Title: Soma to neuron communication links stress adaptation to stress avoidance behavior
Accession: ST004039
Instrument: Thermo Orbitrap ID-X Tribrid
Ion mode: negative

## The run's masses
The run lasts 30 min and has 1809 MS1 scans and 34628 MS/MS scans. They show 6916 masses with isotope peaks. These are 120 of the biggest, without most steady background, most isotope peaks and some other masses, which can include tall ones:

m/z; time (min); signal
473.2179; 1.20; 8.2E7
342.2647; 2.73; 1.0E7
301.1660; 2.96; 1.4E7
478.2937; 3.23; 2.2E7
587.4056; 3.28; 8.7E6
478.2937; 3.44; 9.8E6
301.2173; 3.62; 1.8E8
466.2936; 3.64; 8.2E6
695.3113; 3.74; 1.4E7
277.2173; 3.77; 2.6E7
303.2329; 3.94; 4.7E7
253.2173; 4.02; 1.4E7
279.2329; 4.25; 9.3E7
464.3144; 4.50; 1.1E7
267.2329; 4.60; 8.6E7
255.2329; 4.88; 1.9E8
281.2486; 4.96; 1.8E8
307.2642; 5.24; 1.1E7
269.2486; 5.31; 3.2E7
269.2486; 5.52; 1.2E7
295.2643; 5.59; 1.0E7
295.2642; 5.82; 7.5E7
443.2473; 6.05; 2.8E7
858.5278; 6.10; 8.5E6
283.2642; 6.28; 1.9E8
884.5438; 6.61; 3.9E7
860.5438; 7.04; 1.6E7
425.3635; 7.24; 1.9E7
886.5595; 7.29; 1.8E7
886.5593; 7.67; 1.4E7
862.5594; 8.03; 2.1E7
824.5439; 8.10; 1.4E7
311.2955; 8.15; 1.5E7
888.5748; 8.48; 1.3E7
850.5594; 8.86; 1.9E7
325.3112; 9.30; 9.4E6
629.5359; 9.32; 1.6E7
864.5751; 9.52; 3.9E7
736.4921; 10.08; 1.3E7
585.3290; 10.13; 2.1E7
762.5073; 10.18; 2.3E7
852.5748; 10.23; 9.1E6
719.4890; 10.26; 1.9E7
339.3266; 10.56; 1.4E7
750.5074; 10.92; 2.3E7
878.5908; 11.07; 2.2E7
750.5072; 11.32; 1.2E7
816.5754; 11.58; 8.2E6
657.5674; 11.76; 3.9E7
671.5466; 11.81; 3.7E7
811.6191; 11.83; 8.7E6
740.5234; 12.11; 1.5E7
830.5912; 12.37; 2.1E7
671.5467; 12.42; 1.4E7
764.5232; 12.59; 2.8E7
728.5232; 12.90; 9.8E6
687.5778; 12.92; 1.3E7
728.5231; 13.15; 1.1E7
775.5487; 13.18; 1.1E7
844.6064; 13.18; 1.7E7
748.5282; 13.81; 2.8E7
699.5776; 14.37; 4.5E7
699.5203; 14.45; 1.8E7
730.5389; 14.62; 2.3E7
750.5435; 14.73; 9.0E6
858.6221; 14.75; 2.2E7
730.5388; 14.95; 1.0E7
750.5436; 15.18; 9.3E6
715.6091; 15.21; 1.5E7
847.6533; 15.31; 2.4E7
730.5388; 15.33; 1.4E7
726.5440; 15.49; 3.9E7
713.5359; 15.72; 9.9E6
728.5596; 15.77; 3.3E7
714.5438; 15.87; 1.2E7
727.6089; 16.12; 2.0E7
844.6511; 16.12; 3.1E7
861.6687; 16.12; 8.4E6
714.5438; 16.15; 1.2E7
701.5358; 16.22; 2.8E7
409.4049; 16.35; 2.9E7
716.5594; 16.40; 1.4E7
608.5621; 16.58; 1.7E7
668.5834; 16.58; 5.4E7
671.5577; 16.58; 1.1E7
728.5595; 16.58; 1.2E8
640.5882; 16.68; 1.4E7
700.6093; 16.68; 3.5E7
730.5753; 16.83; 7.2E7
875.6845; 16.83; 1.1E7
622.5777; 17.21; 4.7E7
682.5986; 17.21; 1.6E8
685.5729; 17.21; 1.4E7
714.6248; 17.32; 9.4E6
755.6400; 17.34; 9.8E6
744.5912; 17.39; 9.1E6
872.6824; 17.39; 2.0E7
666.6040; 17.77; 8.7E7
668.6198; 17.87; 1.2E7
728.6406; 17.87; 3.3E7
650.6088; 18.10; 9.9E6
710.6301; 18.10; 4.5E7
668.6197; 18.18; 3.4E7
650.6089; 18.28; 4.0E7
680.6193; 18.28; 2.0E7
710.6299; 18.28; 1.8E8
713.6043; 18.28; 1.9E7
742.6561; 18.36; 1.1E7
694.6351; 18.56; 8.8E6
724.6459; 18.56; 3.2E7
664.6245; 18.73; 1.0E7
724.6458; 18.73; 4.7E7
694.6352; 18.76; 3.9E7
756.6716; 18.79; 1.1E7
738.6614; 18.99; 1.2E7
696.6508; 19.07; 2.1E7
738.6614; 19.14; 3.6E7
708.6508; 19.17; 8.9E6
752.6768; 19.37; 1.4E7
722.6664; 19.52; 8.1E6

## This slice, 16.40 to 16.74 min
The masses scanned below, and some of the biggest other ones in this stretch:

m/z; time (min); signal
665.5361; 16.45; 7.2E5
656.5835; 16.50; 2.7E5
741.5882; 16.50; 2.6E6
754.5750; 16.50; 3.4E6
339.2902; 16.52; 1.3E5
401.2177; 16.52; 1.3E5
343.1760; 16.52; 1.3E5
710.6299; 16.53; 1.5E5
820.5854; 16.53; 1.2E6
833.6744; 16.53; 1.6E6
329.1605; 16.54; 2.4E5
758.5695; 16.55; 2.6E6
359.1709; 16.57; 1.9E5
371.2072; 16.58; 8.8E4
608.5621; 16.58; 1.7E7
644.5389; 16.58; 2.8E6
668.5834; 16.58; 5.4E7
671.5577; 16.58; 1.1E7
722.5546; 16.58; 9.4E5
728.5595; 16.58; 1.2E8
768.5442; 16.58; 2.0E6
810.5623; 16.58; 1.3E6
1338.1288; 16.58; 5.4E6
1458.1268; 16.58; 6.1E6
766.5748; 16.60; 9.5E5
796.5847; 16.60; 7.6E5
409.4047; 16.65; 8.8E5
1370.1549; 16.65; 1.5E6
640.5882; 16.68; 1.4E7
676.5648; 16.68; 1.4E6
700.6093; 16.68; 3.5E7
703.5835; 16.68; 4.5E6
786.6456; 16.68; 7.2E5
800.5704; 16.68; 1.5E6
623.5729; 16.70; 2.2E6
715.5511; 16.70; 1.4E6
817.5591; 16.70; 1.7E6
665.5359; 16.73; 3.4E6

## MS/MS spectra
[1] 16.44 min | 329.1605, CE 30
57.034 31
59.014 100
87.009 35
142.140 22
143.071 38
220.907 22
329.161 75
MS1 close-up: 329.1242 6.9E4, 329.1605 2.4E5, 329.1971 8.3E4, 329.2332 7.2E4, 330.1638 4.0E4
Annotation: Best ion formula, uncertain: C16H25O7-. A better scan would help confirm this.
Peak assignments: 329.161: C16H25O7- precursor; 143.071: C7H11O3-; 87.009: C3H3O3-; 59.014: C2H3O2-; 57.034: C3H5O-

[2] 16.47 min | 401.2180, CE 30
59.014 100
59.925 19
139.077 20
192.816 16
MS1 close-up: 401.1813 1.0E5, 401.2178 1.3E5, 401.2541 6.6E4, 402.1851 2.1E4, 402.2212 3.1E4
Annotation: Best ion formula, uncertain: C20H33O8-. The spectrum may be mixed.
Peak assignments: 139.077: C8H11O2-; 59.014: C2H3O2-

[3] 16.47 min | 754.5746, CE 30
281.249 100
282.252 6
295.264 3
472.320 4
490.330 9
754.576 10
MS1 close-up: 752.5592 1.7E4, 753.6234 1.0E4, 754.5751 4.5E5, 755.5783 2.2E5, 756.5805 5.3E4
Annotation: Ion formula C43H81NO7P-; adduct and structure open. Likely class: Glycerophospholipids.
Peak assignments: 754.576: C43H81NO7P- precursor; 490.330: C25H49NO6P-; 472.320: C25H47NO5P-; 281.249: C18H33O2-

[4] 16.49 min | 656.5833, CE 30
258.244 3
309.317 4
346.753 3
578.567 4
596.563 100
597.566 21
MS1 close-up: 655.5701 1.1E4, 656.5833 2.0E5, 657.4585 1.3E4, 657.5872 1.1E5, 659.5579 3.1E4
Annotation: Tentatively the lipid Cer 38:0;O3 (C38H77NO4, [M+HCOO]-).
Peak assignments: 596.563: C37H74NO4- (C2H4O2 lost)

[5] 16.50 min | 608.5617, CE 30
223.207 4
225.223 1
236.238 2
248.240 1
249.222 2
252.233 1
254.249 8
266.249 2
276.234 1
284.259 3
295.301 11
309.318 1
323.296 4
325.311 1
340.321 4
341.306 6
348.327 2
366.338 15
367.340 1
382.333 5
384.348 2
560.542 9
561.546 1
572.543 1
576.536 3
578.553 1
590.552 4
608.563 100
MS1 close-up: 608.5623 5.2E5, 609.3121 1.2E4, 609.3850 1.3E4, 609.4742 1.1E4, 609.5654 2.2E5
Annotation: Ion formula C38H74NO4-; adduct and structure open.
Peak assignments: 608.563: C38H74NO4- precursor; 590.552: C38H72NO3- (H2O lost); 578.553: C37H72NO3- (CH2O lost); 576.536: C37H70NO3- (CH4O lost); 572.543: C38H70NO2- (2 H2O lost); 560.542: C37H70NO2- (CH4O2 lost); 384.348: C23H46NO3-; 382.333: C23H44NO3-; 366.338: C23H44NO2-; 348.327: C23H42NO-; 341.306: C21H41O3-; 340.321: C21H42NO2-; 325.311: C21H41O2-; 323.296: C21H39O2-; 295.301: C20H39O-; 284.259: C17H34NO2-; 276.234: C18H30NO-; 266.249: C17H32NO-; 254.249: C16H32NO-; 252.233: C16H30NO-; 249.222: C17H29O-; 236.238: C16H30N-; 225.223: C15H29O-; 223.207: C15H27O-

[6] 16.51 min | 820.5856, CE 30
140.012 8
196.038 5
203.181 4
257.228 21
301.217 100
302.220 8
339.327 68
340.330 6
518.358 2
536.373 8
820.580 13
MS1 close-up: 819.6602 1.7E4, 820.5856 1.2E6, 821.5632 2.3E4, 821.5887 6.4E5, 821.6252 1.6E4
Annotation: phosphatidylethanolamine; PE 20:5_22:0; C47H84NO8P; [M-H]-.
Peak assignments: 820.580: C47H83NO8P- precursor; 536.373: C27H55NO7P-; 339.327: C22H43O2-; 301.217: C20H29O2-; 257.228: C19H29-; 203.181: C15H23-; 196.038: C5H11NO5P-; 140.012: C2H7NO4P-

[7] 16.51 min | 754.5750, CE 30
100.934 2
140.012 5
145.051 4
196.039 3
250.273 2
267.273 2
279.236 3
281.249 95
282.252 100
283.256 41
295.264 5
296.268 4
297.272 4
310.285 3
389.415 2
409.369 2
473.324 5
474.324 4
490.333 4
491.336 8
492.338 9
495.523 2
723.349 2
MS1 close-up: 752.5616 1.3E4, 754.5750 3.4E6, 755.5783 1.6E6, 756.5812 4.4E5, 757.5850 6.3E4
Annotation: Best ion formula, uncertain: C43H81NO7P-. Likely class: Glycerophospholipids.
Peak assignments: 295.264: C19H35O2-; 281.249: C18H33O2-; 140.012: C2H7NO4P-

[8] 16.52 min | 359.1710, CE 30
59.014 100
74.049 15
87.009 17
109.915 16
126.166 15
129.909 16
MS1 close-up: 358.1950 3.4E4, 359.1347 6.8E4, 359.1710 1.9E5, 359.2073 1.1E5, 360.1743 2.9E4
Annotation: Best ion formula, uncertain: C17H27O8-. The spectrum may be mixed.
Peak assignments: 87.009: C3H3O3-; 59.014: C2H3O2-

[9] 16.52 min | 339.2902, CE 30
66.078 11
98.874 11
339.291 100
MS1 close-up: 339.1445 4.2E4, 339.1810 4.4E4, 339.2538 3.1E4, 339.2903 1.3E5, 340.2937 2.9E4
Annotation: Best ion formula, uncertain: C21H39O3-. A better scan would help confirm this. The spectrum may be mixed.

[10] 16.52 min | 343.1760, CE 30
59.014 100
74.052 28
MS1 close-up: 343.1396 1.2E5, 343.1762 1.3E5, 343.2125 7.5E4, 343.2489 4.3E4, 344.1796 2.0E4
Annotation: Ion formula C17H27O7-; adduct and structure open. A better scan would help confirm this. The spectrum may be mixed.
Peak assignments: 59.014: C2H3O2-

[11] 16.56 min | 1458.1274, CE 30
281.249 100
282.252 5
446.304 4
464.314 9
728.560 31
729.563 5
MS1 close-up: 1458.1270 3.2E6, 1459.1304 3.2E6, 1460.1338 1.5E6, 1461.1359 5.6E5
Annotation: Ion formula C82H159N2O14P2-; adduct and structure open. Likely class: Glycerophospholipids. This ion alone may not settle the call.
Peak assignments: 464.314: C23H47NO6P-; 446.304: C23H45NO5P-; 281.249: C18H33O2-

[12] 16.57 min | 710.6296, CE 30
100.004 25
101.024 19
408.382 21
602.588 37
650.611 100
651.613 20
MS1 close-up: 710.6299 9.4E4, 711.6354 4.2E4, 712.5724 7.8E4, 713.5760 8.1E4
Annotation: Ion formula C43H84NO6-; adduct and structure open.
Peak assignments: 650.611: C41H80NO4- (C2H4O2 lost); 602.588: C40H76NO2-; 101.024: C4H5O3-; 100.004: C3H2NO3-

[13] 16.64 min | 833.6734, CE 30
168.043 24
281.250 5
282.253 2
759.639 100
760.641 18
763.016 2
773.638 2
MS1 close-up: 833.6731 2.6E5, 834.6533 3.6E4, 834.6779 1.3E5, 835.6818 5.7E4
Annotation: Probably SM 39:0;O2, C44H91N2O6P, as [M+CH3COO]-.
Peak assignments: 759.639: C43H88N2O6P- (C3H6O2 lost); 281.250: C18H33O2-; 168.043: C4H11NO4P-

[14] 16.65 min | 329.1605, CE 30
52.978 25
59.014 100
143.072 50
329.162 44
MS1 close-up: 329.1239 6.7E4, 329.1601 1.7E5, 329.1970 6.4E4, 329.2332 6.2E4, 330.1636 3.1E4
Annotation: Best ion formula, uncertain: C16H25O7-. A better scan would help confirm this. The spectrum may be mixed.
Peak assignments: 329.162: C16H25O7- precursor; 143.072: C7H11O3-; 59.014: C2H3O2-

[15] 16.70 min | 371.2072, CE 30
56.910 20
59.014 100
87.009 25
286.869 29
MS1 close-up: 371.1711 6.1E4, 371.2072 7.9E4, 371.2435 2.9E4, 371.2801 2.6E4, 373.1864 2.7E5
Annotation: Ion formula C19H31O7-; adduct and structure open.
Peak assignments: 87.009: C3H3O3-; 59.014: C2H3O2-

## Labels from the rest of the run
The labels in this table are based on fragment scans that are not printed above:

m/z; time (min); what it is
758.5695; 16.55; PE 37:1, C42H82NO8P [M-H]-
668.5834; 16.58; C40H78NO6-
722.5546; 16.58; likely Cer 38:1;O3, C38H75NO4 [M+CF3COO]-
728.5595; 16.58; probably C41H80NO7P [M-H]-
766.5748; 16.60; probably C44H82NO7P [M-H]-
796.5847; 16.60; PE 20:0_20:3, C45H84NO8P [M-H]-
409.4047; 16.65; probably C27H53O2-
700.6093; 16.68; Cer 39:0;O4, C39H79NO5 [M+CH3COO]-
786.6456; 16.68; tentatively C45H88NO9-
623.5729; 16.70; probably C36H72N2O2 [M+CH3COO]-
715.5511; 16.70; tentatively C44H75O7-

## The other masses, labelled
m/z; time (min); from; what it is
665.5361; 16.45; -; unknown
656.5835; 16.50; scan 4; tentatively Cer 38:0;O3, C38H77NO4 [M+HCOO]-
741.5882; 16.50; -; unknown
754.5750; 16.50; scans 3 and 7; C43H81NO7P-
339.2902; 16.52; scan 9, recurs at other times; tentatively C21H39O3- (the spectrum may be mixed) (perhaps background, or a peak's tail)
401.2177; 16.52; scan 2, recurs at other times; tentatively C20H33O8- (the spectrum may be mixed) (perhaps background, or a peak's tail)
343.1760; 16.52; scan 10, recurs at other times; probably C17H27O7- (the spectrum may be mixed) (perhaps background, or a peak's tail)
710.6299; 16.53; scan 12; C43H84NO6-
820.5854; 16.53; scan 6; PE 20:5_22:0, C47H84NO8P [M-H]-
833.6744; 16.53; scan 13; likely SM 39:0;O2, C44H91N2O6P [M+CH3COO]-
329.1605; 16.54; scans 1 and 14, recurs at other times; tentatively C16H25O7- (perhaps background, or a peak's tail)
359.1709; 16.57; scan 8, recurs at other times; tentatively C17H27O8- (the spectrum may be mixed) (perhaps background, or a peak's tail)
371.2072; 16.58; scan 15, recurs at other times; C19H31O7- (perhaps background, or a peak's tail)
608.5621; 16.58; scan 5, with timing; probably [M-H]- of the molecule that gives 722.5546 (likely Cer 38:1;O3)
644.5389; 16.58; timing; probably [M+Cl]- of the molecule that gives 722.5546 (likely Cer 38:1;O3)
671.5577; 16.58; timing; probably [M+NO3]- of the molecule that gives 722.5546 (likely Cer 38:1;O3)
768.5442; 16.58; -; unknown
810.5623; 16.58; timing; probably [M-H+CH3COONa]- of the molecule that gives 728.5595 (C41H80NO7P)
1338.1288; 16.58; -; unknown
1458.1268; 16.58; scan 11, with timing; probably [2M-H]- of the molecule that gives 728.5595 (C41H80NO7P)
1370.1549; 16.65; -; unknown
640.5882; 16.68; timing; probably [M-H]- of the molecule that gives 700.6093 (Cer 39:0;O4)
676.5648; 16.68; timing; probably [M+Cl]- of the molecule that gives 700.6093 (Cer 39:0;O4)
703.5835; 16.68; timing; probably [M+NO3]- of the molecule that gives 700.6093 (Cer 39:0;O4)
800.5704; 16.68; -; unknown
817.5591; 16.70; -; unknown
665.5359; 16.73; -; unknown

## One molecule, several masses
- At 16.58 min, 4 masses probably come from one molecule, likely Cer 38:1;O3 (C38H75NO4): 722.5546 [M+CF3COO]-, 608.5621 [M-H]-, 644.5389 [M+Cl]- and 671.5577 [M+NO3]-.
- At 16.58 min, 3 masses probably come from one molecule, C41H80NO7P: 728.5595 [M-H]-, 810.5623 [M-H+CH3COONa]- and 1458.1268 [2M-H]-.
- At 16.68 min, 4 masses probably come from one molecule, Cer 39:0;O4 (C39H79NO5): 700.6093 [M+CH3COO]-, 640.5882 [M-H]-, 676.5648 [M+Cl]- and 703.5835 [M+NO3]-.